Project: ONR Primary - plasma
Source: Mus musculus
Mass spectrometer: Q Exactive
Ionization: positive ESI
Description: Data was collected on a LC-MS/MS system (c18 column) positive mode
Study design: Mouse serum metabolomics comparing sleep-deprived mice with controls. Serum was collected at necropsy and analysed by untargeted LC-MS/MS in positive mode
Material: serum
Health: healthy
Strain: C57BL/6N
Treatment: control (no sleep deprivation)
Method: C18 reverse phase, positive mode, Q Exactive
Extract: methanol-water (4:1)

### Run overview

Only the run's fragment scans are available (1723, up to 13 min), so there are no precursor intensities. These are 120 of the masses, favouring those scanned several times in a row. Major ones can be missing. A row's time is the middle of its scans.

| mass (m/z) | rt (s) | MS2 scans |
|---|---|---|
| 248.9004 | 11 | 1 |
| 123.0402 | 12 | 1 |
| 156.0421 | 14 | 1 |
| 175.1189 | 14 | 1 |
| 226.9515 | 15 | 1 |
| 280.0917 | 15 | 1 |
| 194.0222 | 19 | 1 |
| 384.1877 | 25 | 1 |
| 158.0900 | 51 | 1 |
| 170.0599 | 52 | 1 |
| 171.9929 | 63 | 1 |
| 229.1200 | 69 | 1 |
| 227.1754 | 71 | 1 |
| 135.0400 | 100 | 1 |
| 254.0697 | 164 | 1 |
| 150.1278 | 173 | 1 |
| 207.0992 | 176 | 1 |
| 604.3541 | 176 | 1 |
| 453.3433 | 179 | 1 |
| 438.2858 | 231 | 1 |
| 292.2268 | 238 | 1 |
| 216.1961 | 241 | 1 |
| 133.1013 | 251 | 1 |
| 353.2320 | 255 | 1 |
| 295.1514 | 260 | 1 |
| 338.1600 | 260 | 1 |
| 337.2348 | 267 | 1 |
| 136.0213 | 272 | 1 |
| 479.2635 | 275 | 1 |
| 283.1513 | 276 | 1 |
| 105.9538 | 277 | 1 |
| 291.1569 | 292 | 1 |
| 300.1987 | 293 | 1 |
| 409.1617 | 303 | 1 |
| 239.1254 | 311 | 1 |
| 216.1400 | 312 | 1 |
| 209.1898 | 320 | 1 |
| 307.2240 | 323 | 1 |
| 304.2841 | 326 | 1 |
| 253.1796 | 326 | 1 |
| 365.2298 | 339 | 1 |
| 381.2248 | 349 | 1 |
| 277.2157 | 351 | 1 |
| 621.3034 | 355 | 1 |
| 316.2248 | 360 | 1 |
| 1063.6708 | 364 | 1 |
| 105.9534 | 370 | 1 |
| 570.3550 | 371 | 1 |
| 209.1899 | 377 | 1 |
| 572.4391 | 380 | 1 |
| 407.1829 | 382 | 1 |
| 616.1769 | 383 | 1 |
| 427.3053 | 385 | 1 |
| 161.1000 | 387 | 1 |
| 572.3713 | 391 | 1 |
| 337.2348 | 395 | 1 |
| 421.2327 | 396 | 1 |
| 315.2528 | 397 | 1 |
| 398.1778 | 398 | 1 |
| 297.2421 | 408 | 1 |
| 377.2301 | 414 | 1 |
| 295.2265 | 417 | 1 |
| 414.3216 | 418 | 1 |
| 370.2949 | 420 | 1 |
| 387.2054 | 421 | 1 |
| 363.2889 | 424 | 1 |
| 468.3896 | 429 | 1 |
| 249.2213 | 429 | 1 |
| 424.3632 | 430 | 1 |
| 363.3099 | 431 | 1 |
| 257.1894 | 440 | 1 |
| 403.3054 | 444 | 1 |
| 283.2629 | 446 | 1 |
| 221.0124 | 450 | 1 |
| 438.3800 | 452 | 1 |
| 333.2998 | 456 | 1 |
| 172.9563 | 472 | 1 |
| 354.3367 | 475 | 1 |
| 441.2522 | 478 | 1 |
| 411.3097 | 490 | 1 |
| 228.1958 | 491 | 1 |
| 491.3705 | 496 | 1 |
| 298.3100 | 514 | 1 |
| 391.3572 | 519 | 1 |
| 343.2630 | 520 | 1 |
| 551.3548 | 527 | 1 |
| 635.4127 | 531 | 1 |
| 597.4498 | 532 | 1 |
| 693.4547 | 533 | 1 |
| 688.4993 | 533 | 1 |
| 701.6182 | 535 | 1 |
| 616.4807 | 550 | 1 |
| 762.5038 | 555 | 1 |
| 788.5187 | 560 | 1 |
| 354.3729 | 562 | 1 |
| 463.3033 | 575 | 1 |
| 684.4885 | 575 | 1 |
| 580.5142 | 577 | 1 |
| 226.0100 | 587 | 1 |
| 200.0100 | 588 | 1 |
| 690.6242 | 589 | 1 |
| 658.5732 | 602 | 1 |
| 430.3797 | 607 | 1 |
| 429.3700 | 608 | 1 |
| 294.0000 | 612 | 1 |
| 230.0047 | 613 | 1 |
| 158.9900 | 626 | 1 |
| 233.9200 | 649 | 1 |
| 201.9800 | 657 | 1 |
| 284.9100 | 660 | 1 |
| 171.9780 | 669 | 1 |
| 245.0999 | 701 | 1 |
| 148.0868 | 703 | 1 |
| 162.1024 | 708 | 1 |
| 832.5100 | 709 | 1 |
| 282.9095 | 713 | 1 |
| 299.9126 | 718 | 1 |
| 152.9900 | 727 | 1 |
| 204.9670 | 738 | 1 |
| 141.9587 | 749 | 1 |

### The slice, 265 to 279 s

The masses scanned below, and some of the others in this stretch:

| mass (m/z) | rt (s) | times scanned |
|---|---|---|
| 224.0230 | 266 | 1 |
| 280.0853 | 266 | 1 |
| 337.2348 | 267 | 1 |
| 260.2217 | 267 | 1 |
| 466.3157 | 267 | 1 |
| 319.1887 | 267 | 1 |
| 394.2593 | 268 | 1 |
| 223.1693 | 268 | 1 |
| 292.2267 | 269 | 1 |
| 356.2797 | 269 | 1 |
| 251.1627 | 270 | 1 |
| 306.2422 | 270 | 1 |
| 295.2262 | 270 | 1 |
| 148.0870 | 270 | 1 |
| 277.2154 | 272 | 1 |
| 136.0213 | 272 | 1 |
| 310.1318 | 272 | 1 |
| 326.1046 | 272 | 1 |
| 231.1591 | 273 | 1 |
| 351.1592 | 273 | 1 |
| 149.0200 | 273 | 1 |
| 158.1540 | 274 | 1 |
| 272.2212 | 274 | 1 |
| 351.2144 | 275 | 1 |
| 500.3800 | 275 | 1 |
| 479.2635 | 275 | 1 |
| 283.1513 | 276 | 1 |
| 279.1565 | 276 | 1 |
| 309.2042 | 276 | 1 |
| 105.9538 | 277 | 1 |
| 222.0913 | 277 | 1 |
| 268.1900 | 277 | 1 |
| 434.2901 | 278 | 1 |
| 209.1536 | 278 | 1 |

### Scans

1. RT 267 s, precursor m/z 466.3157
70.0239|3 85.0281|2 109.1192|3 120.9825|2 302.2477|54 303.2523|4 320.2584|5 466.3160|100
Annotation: Best ion formula, uncertain: C26H44NO6+. A better scan would help confirm this.
Annotated peaks:
466.3160: precursor
320.2584: C20H34NO2+
302.2477: C20H32NO+
85.0281: C4H5O2+

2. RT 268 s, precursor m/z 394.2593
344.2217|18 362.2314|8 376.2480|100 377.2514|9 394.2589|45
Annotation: C22H36NO5+; most likely C22H35NO5 as [M+H]+. No structure assigned. Class: Prenol lipids.
Annotated peaks:
394.2589: precursor
376.2480: C22H34NO4+
362.2314: C21H32NO4+
344.2217: C21H30NO3+

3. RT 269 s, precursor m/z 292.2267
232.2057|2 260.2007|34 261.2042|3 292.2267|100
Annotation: C18H30NO2+; most likely C18H29NO2 as [M+H]+. No structure assigned.
Annotated peaks:
292.2267: precursor
260.2007: C17H26NO+
232.2057: C16H26N+

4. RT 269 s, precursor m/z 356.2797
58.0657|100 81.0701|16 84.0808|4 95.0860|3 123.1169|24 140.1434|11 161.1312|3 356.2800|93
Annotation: The ion is C20H38NO4+. Class: Fatty Acyls.
Annotated peaks:
356.2800: precursor
140.1434: C9H18N+
123.1169: C9H15+
81.0701: C6H9+
58.0657: C3H8N+

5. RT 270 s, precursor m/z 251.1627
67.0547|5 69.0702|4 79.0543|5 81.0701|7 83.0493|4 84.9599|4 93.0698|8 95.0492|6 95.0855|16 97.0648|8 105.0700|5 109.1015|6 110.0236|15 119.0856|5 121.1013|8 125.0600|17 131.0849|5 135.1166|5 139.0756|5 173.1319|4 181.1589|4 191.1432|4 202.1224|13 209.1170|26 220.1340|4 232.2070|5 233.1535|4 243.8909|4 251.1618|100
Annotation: Mass differences fit H2O to 233.1535, C3H6 to 209.1170. Fragments with one fitting formula: 173.1319 C13H17+, 135.1166 C10H15+, 125.0600 C7H9O2+, 121.1013 C9H13+, 119.0856 C9H11+, 109.1015 C8H13+, 105.0700 C8H9+, 97.0648 C6H9O+, 95.0855 C7H11+, 95.0492 C6H7O+, 93.0698 C7H9+, 83.0493 C5H7O+, 81.0701 C6H9+, 79.0543 C6H7+, 69.0702 C5H9+, 67.0547 C5H7+.

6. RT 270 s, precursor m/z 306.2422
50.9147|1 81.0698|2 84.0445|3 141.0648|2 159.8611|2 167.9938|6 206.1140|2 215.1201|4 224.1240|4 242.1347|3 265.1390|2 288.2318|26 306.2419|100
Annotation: Best ion formula, uncertain: C19H32NO2+.
Annotated peaks:
306.2419: precursor
288.2318: C19H30NO+
84.0445: C4H6NO+
81.0698: C6H9+

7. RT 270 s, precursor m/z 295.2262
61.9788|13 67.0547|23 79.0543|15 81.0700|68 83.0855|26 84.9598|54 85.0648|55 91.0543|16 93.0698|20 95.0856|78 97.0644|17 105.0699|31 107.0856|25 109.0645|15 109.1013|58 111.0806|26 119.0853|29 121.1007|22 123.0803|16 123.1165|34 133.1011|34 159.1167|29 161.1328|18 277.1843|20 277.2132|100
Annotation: The ion is C18H31O3+.
Annotated peaks:
161.1328: C12H17+
159.1167: C12H15+
133.1011: C10H13+
123.1165: C9H15+
123.0803: C8H11O+
121.1007: C9H13+
119.0853: C9H11+
111.0806: C7H11O+
109.1013: C8H13+
109.0645: C7H9O+
107.0856: C8H11+
105.0699: C8H9+
97.0644: C6H9O+
95.0856: C7H11+
93.0698: C7H9+
91.0543: C7H7+
85.0648: C5H9O+
83.0855: C6H11+
81.0700: C6H9+
79.0543: C6H7+
67.0547: C5H7+

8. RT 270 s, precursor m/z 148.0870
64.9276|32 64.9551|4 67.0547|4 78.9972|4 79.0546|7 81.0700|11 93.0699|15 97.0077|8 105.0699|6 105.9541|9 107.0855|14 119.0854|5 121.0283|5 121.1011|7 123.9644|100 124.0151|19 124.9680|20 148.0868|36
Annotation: Best ion formula, uncertain: C8H10N3+. This spectrum alone may not be enough to confirm it. Some main peaks are unassigned, so the spectrum may be mixed.

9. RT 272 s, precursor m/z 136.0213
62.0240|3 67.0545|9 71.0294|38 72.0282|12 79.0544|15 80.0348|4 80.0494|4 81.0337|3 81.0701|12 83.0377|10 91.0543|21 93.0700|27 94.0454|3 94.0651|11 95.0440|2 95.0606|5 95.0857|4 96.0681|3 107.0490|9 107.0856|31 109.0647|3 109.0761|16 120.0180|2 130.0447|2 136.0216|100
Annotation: Best ion formula, uncertain: C7H6NS+. This spectrum alone may not be enough to confirm it.

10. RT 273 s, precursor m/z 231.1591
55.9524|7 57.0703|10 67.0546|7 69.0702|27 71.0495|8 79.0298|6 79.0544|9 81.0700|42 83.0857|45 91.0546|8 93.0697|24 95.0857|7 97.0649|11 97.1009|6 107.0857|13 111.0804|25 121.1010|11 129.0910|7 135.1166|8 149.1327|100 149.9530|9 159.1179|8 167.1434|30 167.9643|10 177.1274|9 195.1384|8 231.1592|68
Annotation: Level 3: C12H22O4 | [M+H]+ | Dodecanedioic acid or isomer | O=C(O)CCCCCCCCCCC(=O)O Shorthand FA 12:1;O2. The spectrum does not place double bonds or branches. Class: Lipids and lipid-like molecules / Fatty Acyls.
Annotated peaks:
231.1592: precursor
195.1384: C12H19O2+
177.1274: C12H17O+
167.1434: C11H19O+
159.1179: C12H15+
149.1327: C11H17+
135.1166: C10H15+
129.0910: C7H13O2+
121.1010: C9H13+
111.0804: C7H11O+
107.0857: C8H11+
97.1009: C7H13+
97.0649: C6H9O+
95.0857: C7H11+
93.0697: C7H9+
91.0546: C7H7+
83.0857: C6H11+
81.0700: C6H9+
79.0544: C6H7+
71.0495: C4H7O+
69.0702: C5H9+
67.0546: C5H7+
57.0703: C4H9+

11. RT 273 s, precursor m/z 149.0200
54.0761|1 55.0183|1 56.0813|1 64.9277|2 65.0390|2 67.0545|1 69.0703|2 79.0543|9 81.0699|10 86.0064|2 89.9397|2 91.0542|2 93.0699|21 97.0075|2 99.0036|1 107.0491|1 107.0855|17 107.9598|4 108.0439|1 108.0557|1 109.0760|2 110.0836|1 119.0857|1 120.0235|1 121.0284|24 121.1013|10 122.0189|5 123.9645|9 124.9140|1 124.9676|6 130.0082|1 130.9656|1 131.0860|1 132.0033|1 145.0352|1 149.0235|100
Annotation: Fragments with one fitting formula: 65.0390 C5H5+.

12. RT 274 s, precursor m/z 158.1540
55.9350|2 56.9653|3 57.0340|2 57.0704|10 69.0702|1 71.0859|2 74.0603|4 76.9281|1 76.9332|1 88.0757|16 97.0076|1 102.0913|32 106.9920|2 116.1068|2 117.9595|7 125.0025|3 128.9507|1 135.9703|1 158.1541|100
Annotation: C9H20NO+; most likely C9H19NO as [M+H]+. No structure assigned.
Annotated peaks:
158.1541: precursor
116.1068: C6H14NO+
102.0913: C5H12NO+
88.0757: C4H10NO+
74.0603: C3H8NO+
71.0859: C5H11+
57.0704: C4H9+
57.0340: C3H5O+

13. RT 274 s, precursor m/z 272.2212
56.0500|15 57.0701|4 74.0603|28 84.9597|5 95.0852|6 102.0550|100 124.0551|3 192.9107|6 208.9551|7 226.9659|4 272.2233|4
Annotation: The ion is C15H30NO3+. Class: Carboxylic acids and derivatives.
Annotated peaks:
272.2233: precursor
102.0550: C4H8NO2+
95.0852: C7H11+
74.0603: C3H8NO+
56.0500: C3H6N+

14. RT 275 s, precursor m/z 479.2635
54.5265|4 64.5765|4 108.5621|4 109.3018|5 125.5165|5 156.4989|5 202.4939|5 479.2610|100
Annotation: Best ion formula, uncertain: C24H40NaO8+. A better scan would help confirm this.

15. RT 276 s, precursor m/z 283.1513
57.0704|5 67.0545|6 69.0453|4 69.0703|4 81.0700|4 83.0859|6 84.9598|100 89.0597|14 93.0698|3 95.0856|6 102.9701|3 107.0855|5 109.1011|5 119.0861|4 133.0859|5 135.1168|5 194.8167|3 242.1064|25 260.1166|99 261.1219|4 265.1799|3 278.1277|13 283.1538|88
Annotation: Fragments with one fitting formula: 107.0855 C8H11+, 95.0856 C7H11+, 89.0597 C4H9O2+, 83.0859 C6H11+, 67.0545 C5H7+.

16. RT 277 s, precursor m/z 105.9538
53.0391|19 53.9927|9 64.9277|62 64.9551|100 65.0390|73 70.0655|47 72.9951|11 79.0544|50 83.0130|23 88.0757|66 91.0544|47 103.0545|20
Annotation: Reads as inorganic or metal-containing ion. A better scan would help confirm this.

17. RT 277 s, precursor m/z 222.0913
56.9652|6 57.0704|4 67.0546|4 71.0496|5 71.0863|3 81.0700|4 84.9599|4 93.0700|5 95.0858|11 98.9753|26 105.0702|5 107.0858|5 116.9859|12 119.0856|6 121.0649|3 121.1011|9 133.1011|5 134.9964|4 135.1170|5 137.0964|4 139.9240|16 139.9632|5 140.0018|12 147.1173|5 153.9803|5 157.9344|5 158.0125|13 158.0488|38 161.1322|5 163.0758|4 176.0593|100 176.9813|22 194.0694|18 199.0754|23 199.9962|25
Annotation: Fragments with one fitting formula: 105.0702 C8H9+, 95.0858 C7H11+.

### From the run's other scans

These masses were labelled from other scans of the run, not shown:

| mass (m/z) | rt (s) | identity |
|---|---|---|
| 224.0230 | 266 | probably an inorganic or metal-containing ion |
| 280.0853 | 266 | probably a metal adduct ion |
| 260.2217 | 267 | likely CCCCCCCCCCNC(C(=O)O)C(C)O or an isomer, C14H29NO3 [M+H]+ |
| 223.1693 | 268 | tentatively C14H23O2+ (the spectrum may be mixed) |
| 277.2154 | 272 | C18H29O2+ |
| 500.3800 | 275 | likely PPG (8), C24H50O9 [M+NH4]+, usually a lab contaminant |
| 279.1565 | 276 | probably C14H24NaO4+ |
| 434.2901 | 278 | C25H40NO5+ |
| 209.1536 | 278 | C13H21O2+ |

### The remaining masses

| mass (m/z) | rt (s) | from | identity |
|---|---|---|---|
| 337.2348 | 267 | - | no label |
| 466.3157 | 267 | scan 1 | tentatively C26H44NO6+ |
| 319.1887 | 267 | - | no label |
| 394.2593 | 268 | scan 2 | probably C22H35NO5 [M+H]+ |
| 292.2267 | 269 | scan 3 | probably C18H29NO2 [M+H]+ |
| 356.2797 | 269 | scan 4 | C20H38NO4+ |
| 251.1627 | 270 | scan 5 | no label |
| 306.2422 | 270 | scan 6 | tentatively C19H32NO2+ |
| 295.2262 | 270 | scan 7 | C18H31O3+ |
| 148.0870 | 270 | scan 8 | tentatively C8H10N3+ (the spectrum may be mixed) |
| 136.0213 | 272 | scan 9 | tentatively C7H6NS+ |
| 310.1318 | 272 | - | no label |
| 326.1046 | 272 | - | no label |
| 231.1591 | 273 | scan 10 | tentatively Dodecanedioic acid or an isomer, C12H22O4 [M+H]+ |
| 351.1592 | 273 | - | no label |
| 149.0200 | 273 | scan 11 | no label |
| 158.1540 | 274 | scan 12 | probably C9H19NO [M+H]+ |
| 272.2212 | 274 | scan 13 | C15H30NO3+ |
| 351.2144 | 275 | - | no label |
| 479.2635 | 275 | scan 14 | tentatively C24H40NaO8+ |
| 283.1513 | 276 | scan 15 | no label |
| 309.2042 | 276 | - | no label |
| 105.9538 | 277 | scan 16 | probably an inorganic or metal-containing ion |
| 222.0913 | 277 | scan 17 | no label |
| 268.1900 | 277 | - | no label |